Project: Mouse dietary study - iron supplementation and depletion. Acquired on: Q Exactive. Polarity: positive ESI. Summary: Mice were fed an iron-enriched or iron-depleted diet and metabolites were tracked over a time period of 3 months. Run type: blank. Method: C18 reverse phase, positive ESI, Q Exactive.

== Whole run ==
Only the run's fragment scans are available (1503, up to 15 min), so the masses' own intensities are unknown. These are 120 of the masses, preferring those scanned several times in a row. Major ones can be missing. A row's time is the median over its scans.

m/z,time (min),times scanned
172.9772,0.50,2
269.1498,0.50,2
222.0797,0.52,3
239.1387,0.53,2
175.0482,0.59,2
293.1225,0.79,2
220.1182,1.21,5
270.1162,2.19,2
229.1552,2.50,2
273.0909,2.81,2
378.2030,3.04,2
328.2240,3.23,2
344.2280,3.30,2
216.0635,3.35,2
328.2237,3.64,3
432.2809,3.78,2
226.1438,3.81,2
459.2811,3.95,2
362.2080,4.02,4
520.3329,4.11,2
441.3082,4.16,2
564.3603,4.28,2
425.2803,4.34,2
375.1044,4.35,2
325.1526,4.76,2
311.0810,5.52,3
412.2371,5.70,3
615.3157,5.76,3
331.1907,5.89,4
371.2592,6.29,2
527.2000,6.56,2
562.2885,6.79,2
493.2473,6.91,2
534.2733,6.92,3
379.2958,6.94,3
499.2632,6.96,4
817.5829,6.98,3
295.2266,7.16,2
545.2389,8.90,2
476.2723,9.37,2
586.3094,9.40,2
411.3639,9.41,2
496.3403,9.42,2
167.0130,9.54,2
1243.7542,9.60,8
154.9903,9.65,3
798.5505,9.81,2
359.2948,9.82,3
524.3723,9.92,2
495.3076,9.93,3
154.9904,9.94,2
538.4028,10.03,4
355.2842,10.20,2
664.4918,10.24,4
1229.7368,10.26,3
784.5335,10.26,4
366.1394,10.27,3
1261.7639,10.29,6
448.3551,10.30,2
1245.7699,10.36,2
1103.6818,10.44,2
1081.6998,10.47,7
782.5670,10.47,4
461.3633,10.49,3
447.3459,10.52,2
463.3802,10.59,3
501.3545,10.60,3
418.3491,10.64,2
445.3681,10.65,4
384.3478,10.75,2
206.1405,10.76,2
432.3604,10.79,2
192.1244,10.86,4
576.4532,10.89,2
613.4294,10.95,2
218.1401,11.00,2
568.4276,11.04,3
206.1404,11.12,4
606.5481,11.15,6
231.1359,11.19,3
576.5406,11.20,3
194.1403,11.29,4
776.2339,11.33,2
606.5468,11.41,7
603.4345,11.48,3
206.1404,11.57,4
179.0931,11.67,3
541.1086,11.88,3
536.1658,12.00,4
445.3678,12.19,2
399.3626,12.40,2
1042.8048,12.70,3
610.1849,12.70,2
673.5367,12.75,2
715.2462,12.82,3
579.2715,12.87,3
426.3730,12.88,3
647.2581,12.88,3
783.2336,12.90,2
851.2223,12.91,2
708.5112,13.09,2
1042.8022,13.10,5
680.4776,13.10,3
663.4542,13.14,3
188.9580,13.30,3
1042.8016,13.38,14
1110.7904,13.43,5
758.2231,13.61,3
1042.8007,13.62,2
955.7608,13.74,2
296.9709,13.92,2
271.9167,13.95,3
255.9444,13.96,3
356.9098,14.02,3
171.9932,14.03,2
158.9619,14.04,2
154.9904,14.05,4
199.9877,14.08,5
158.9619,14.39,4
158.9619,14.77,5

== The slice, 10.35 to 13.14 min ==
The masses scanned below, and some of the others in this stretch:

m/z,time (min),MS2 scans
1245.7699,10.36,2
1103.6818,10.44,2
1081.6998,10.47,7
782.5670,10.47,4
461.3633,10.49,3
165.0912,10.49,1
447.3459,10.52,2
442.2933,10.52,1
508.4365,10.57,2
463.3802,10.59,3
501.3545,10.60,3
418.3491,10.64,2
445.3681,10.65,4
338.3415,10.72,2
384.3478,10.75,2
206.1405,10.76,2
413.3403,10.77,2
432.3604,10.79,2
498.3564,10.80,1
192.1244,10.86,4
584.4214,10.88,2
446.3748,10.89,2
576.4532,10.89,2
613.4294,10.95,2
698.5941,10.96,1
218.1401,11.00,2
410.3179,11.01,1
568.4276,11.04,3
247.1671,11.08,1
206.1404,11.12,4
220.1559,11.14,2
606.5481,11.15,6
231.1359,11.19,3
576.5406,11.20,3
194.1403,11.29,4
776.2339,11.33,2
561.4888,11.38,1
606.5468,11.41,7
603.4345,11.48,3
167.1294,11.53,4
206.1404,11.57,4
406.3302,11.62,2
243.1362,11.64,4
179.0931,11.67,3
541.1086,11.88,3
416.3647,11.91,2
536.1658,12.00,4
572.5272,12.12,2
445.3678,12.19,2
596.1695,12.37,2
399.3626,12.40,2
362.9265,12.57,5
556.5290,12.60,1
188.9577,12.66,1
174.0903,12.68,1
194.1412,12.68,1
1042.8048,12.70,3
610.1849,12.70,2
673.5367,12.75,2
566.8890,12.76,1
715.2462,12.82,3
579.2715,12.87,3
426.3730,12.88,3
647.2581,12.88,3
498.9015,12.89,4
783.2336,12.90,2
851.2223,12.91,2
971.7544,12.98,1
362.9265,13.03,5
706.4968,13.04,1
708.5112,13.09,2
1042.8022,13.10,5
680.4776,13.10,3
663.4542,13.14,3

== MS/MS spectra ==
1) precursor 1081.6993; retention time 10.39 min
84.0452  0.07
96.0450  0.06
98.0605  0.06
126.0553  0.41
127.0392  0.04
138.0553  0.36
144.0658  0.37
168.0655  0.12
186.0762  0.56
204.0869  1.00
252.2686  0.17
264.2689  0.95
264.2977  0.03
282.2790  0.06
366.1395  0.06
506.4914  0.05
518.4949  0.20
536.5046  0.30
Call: The ion is C54H101N2O19+.
Peaks: 84.0452 C4H6NO+ | 96.0450 C5H6NO+ | 98.0605 C5H8NO+ | 126.0553 C6H8NO2+ | 127.0392 C6H7O3+ | 138.0553 C7H8NO2+ | 144.0658 C6H10NO3+ | 168.0655 C8H10NO3+ | 186.0762 C8H12NO4+ | 204.0869 C8H14NO5+ | 252.2686 C17H34N+ | 264.2689 C18H34N+ | 282.2790 C18H36NO+ | 366.1395 C14H24NO10+ | 518.4949 C34H64NO2+

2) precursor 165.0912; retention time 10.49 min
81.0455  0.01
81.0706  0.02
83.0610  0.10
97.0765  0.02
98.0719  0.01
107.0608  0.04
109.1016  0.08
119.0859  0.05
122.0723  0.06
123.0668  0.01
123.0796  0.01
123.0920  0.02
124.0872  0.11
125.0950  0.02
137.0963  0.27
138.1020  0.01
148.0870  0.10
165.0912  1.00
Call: The ion is C10H13O2+. May be an in-source fragment.
Peaks: 81.0706 C6H9+ (loss of C4H4O2) | 109.1016 C8H13+ (loss of C2O2) | 119.0859 C9H11+ (loss of CH2O2) | 122.0723 C8H10O+• | 137.0963 C9H13O+ (loss of CO) | 165.0912 C10H13O2+ (precursor)

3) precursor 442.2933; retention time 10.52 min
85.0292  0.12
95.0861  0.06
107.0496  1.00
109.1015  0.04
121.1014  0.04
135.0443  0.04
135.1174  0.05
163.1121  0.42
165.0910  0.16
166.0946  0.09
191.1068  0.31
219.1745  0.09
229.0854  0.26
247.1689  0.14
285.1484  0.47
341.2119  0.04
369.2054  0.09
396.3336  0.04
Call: C27H40NO4+; most likely C27H36O4 as [M+NH4]+. No structure assigned.
Peaks: 85.0292 C4H5O2+ | 95.0861 C7H11+ | 107.0496 C7H7O+ | 121.1014 C9H13+ | 135.0443 C8H7O2+ | 135.1174 C10H15+ | 163.1121 C11H15O+ | 165.0910 C10H13O2+ | 191.1068 C12H15O2+ | 219.1745 C15H23O+ | 285.1484 C18H21O3+

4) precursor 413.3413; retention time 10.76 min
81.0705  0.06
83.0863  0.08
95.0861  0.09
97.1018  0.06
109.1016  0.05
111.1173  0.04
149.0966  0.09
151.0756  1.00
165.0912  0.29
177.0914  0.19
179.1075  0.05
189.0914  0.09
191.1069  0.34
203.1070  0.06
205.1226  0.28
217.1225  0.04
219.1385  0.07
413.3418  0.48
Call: The ion is C28H45O2+. Likely class: Prenol lipids.
Peaks: 81.0705 C6H9+ | 83.0863 C6H11+ | 95.0861 C7H11+ | 97.1018 C7H13+ | 109.1016 C8H13+ | 111.1173 C8H15+ | 149.0966 C10H13O+ | 151.0756 C9H11O2+ | 165.0912 C10H13O2+ | 177.0914 C11H13O2+ | 179.1075 C11H15O2+ | 189.0914 C12H13O2+ | 191.1069 C12H15O2+ | 203.1070 C13H15O2+ | 205.1226 C13H17O2+ | 217.1225 C14H17O2+ | 219.1385 C14H19O2+ | 413.3418 C28H45O2+ (precursor)

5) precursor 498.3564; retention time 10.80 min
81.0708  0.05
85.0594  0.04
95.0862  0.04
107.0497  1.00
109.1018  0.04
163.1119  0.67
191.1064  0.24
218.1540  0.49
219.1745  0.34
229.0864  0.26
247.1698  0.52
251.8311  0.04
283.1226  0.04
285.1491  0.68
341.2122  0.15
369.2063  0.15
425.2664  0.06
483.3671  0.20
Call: The ion is C31H48NO4+.
Peaks: 81.0708 C6H9+ | 107.0497 C7H7O+ | 163.1119 C11H15O+ | 191.1064 C12H15O2+ | 218.1540 C14H20NO+ | 219.1745 C15H23O+ | 229.0864 C14H13O3+ | 247.1698 C16H23O2+ | 285.1491 C18H21O3+ | 341.2122 C22H29O3+ | 369.2063 C23H29O4+

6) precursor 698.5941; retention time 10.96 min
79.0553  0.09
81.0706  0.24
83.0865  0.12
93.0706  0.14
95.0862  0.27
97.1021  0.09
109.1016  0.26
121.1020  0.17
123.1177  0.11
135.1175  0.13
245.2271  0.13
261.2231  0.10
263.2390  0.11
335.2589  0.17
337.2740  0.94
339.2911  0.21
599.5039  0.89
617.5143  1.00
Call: Ion formula probably C41H80NO7+.
Peaks: 79.0553 C6H7+ | 81.0706 C6H9+ | 83.0865 C6H11+ | 93.0706 C7H9+ | 95.0862 C7H11+ | 97.1021 C7H13+ | 109.1016 C8H13+ | 121.1020 C9H13+ | 123.1177 C9H15+ | 135.1175 C10H15+ | 245.2271 C18H29+ | 261.2231 C18H29O+ | 263.2390 C18H31O+ | 335.2589 C21H35O3+ | 337.2740 C21H37O3+ | 339.2911 C21H39O3+ | 599.5039 C39H67O4+ | 617.5143 C39H69O5+

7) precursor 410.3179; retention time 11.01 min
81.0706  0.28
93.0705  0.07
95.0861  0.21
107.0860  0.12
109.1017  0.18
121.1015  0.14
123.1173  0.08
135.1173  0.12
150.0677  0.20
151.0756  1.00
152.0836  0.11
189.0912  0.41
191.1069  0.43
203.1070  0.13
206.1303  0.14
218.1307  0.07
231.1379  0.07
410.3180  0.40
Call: Precursor ion composition C28H42O2+; no structure assigned.
Peaks: 81.0706 C6H9+ | 93.0705 C7H9+ | 95.0861 C7H11+ | 107.0860 C8H11+ | 109.1017 C8H13+ | 121.1015 C9H13+ | 123.1173 C9H15+ | 135.1173 C10H15+ | 150.0677 C9H10O2+• | 151.0756 C9H11O2+ | 152.0836 C9H12O2+• | 189.0912 C12H13O2+ | 191.1069 C12H15O2+ | 203.1070 C13H15O2+ | 206.1303 C13H18O2+• | 231.1379 C15H19O2+ | 410.3180 C28H42O2+ (precursor)

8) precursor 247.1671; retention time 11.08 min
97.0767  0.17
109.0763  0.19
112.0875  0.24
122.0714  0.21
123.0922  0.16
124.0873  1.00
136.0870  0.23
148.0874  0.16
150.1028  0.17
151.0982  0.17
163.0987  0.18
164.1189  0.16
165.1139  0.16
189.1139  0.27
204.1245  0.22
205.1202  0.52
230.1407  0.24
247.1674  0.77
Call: The ion is C12H19N6+. This ion alone may not settle the call.
Peaks: 97.0767 C5H9N2+ | 109.0763 C6H9N2+ | 112.0875 C5H10N3+ | 122.0714 C6H8N3+ | 123.0922 C7H11N2+ | 124.0873 C6H10N3+ | 136.0870 C7H10N3+ | 148.0874 C8H10N3+ (loss of C4H9N3) | 150.1028 C8H12N3+ (loss of C4H7N3) | 151.0982 C7H11N4+ (loss of C5H8N2) | 163.0987 C8H11N4+ (loss of C4H8N2) | 164.1189 C9H14N3+ (loss of C3H5N3) | 165.1139 C8H13N4+ (loss of C4H6N2) | 189.1139 C10H13N4+ (loss of C2H6N2) | 204.1245 C10H14N5+ (loss of C2H5N) | 205.1202 C9H13N6+ (loss of C3H6) | 230.1407 C12H16N5+ (loss of NH3) | 247.1674 C12H19N6+ (precursor)

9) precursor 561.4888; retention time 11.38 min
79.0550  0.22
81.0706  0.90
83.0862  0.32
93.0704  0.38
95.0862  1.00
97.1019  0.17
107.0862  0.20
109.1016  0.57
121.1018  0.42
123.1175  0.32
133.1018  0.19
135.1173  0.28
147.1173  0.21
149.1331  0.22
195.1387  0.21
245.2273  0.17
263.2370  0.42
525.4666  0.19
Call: The ion is C36H65O4+.
Peaks: 79.0550 C6H7+ | 81.0706 C6H9+ | 83.0862 C6H11+ | 93.0704 C7H9+ | 95.0862 C7H11+ | 97.1019 C7H13+ | 107.0862 C8H11+ | 109.1016 C8H13+ | 121.1018 C9H13+ | 123.1175 C9H15+ | 133.1018 C10H13+ | 135.1173 C10H15+ | 147.1173 C11H15+ | 149.1331 C11H17+ | 195.1387 C12H19O2+ | 245.2273 C18H29+ | 263.2370 C18H31O+ | 525.4666 C36H61O2+ (loss of 2 H2O)

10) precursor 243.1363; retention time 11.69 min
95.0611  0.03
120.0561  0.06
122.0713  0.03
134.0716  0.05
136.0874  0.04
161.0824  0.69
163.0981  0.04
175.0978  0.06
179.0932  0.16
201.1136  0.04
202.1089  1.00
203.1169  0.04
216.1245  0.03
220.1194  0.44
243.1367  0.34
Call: The ion is C12H15N6+. This ion alone may not settle the call.
Peaks: 120.0561 C6H6N3+ | 134.0716 C7H8N3+ | 136.0874 C7H10N3+ | 161.0824 C8H9N4+ (loss of C4H6N2) | 163.0981 C8H11N4+ (loss of C4H4N2) | 175.0978 C9H11N4+ (loss of C3H4N2) | 201.1136 C11H13N4+ (loss of CH2N2) | 202.1089 C10H12N5+ (loss of C2H3N) | 243.1367 C12H15N6+ (precursor)

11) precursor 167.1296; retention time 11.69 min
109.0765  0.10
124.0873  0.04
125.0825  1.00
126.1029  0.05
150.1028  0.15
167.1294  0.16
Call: C8H15N4+; most likely C8H14N4 as [M+H]+. No structure assigned.
Peaks: 109.0765 C6H9N2+ (loss of C2H6N2) | 124.0873 C6H10N3+ (loss of C2H5N) | 125.0825 C5H9N4+ (loss of C3H6) | 126.1029 C6H12N3+ (loss of C2H3N) | 150.1028 C8H12N3+ (loss of NH3) | 167.1294 C8H15N4+ (precursor)

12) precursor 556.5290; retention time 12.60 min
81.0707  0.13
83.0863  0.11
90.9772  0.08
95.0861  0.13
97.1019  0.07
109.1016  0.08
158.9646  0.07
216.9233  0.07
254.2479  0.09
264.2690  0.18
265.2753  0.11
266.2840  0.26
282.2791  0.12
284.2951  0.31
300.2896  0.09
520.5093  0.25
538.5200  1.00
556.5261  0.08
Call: Probably Cer 34:0;O3, C34H69NO4, as [M+H]+.
Peaks: 81.0707 C6H9+ | 83.0863 C6H11+ | 95.0861 C7H11+ | 97.1019 C7H13+ | 109.1016 C8H13+ | 254.2479 C16H32NO+ | 264.2690 C18H34N+ | 266.2840 C18H36N+ | 282.2791 C18H36NO+ | 284.2951 C18H38NO+ | 300.2896 C18H38NO2+ | 520.5093 C34H66NO2+ (loss of 2 H2O) | 538.5200 C34H68NO3+ (loss of H2O) | 556.5261 C34H70NO4+ (precursor)

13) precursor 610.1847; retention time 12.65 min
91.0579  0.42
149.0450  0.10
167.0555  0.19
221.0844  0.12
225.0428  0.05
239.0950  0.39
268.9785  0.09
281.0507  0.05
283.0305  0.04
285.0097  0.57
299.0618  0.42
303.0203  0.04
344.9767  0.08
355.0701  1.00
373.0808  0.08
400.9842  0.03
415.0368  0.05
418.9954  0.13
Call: Likely siloxane background ion.

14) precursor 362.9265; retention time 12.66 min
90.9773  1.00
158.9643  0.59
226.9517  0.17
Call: Likely salt cluster ion.

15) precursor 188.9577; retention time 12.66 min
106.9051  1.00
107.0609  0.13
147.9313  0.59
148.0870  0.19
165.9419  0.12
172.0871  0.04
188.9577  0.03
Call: Formula: undetermined. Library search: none.

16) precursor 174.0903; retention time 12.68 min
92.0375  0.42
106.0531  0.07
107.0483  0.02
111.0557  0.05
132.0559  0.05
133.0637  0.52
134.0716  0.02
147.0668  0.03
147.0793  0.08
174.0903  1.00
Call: Precursor loses HCN to 147.0793. Fragments with one fitting formula: 132.0559 C7H6N3+. Formula: undetermined. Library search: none.

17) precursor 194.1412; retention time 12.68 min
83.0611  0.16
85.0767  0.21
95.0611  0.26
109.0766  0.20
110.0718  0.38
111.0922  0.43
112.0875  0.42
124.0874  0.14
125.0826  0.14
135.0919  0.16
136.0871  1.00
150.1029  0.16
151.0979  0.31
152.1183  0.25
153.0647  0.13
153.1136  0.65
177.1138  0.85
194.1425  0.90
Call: Fragments with one fitting formula: 153.1136 C7H13N4+, 152.1183 C8H14N3+, 150.1029 C8H12N3+, 136.0871 C7H10N3+, 135.0919 C8H11N2+, 125.0826 C5H9N4+, 124.0874 C6H10N3+, 112.0875 C5H10N3+, 111.0922 C6H11N2+, 110.0718 C5H8N3+, 109.0766 C6H9N2+, 95.0611 C5H7N2+, 85.0767 C4H9N2+, 83.0611 C4H7N2+. Formula: undetermined. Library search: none.

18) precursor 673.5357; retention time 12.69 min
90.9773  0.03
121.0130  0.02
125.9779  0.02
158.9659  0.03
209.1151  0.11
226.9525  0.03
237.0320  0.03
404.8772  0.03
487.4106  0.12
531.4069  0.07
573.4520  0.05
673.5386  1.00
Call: Ion formula probably C40H74NaO6+. This ion alone may not settle the call.

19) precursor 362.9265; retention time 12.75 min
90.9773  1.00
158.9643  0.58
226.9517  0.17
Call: Likely salt cluster ion.

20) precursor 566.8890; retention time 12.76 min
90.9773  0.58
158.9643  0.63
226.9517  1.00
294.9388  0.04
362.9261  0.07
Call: Likely salt cluster ion.

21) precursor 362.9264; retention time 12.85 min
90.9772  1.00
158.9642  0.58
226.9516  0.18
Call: Likely salt cluster ion.

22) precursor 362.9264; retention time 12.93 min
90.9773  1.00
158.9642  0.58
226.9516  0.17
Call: Likely salt cluster ion.

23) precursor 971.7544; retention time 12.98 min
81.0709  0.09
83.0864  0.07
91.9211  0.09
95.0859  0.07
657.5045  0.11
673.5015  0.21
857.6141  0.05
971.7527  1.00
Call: Ion formula probably C57H104NaO10+.
Peaks: 81.0709 C6H9+ | 83.0864 C6H11+ | 95.0859 C7H11+ | 673.5015 C39H70NaO7+ | 857.6141 C49H86NaO10+ | 971.7527 C57H104NaO10+ (precursor)

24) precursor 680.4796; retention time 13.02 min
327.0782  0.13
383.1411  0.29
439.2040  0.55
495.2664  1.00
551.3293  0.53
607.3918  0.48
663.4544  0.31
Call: Likely Tris(2,4-di-tert-butylphenyl)phosphate, CC(C)(C)c1ccc(OP(=O)(Oc2ccc(C(C)(C)C)cc2C(C)(C)C)Oc2ccc(C(C)(C)C)cc2C(C)(C)C)c(C(C)(C)C)c1 (C42H63O4P, [M+NH4]+). Likely class: Organic phosphoric acids and derivatives.
Ranked candidates for C42H63O4P [M+NH4]+: Tris(2,4-di-tert-butylphenyl)phosphate, CC(C)(C)c1ccc(OP(=O)(Oc2ccc(C(C)(C)C)cc2C(C)(C)C)Oc2ccc(C(C)(C)C)cc2C(C)(C)C)c(C(C)(C)C)c1 0.84 | other 0.16
Peaks: 327.0782 C18H16O4P+ | 383.1411 C22H24O4P+ | 439.2040 C26H32O4P+ | 495.2664 C30H40O4P+ | 551.3293 C34H48O4P+ | 607.3918 C38H56O4P+ (loss of C4H11N) | 663.4544 C42H64O4P+ (loss of NH3)

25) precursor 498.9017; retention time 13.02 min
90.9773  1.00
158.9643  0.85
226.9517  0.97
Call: Likely salt cluster ion.

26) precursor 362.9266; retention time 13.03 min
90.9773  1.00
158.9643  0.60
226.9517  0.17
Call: Likely salt cluster ion.

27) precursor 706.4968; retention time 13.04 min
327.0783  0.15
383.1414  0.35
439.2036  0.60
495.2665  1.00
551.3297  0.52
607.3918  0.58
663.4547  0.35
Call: Formula candidates: C44H69NO4P+ 0.13. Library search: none.

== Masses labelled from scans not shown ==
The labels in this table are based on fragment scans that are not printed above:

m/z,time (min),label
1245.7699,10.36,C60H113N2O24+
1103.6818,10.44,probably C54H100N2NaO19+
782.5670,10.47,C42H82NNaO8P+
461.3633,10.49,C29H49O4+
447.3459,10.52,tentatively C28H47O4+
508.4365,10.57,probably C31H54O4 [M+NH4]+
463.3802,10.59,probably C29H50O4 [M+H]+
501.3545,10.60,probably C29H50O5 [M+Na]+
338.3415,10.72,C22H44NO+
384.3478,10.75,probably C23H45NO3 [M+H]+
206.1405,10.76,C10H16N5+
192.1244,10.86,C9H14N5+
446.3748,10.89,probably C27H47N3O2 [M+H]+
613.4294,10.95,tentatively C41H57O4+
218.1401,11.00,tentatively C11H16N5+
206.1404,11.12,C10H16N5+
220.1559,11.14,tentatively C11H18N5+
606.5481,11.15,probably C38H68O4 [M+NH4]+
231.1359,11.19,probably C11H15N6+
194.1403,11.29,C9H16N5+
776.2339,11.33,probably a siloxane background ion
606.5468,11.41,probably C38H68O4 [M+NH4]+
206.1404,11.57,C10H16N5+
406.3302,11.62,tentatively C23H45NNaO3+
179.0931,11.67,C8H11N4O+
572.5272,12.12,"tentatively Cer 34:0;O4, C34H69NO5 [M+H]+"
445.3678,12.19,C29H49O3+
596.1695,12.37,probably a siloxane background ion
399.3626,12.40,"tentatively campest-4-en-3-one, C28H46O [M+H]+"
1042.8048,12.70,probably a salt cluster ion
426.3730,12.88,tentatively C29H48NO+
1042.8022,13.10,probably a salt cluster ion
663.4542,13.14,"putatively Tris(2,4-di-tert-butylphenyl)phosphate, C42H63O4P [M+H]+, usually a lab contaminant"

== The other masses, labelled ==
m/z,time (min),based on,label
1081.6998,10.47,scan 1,C54H101N2O19+
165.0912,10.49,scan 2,C10H13O2+
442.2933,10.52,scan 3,probably C27H36O4 [M+NH4]+
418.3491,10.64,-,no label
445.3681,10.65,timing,probably [M+H-H2O]+ of the molecule that gives 463.3802 (C29H50O4)
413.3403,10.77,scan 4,C28H45O2+
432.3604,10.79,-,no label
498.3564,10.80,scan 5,C31H48NO4+
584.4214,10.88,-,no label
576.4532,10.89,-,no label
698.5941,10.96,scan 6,tentatively C41H80NO7+
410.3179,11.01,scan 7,C28H42O2+
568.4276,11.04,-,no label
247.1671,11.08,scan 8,probably C12H19N6+
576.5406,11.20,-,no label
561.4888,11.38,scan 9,C36H65O4+
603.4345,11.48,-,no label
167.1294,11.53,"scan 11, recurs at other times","probably C8H14N4 [M+H]+ (perhaps background, or a peak's tail)"
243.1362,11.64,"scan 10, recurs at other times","probably C12H15N6+ (perhaps background, or a peak's tail)"
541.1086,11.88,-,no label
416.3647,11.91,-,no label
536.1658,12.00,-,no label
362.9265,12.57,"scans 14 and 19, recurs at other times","probably a salt cluster ion (perhaps background, or a peak's tail)"
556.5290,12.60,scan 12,"likely Cer 34:0;O3, C34H69NO4 [M+H]+"
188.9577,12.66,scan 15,no label
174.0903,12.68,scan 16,no label
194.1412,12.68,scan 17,no label
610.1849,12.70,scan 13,probably a siloxane background ion
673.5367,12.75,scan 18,tentatively C40H74NaO6+
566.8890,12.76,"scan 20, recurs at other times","probably a salt cluster ion (perhaps background, or a peak's tail)"
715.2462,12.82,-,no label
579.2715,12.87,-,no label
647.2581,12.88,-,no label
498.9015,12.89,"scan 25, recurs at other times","probably a salt cluster ion (perhaps background, or a peak's tail)"
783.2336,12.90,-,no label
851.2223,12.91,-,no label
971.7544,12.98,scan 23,tentatively C57H104NaO10+
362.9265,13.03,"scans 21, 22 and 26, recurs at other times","probably a salt cluster ion (perhaps background, or a peak's tail)"
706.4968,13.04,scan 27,no label
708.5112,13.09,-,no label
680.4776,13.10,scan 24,"likely Tris(2,4-di-tert-butylphenyl)phosphate, C42H63O4P [M+NH4]+, usually a lab contaminant"

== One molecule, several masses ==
- At 10.59 min, 2 masses probably come from one molecule, C29H50O4: 463.3802 [M+H]+ and 445.3681 [M+H-H2O]+.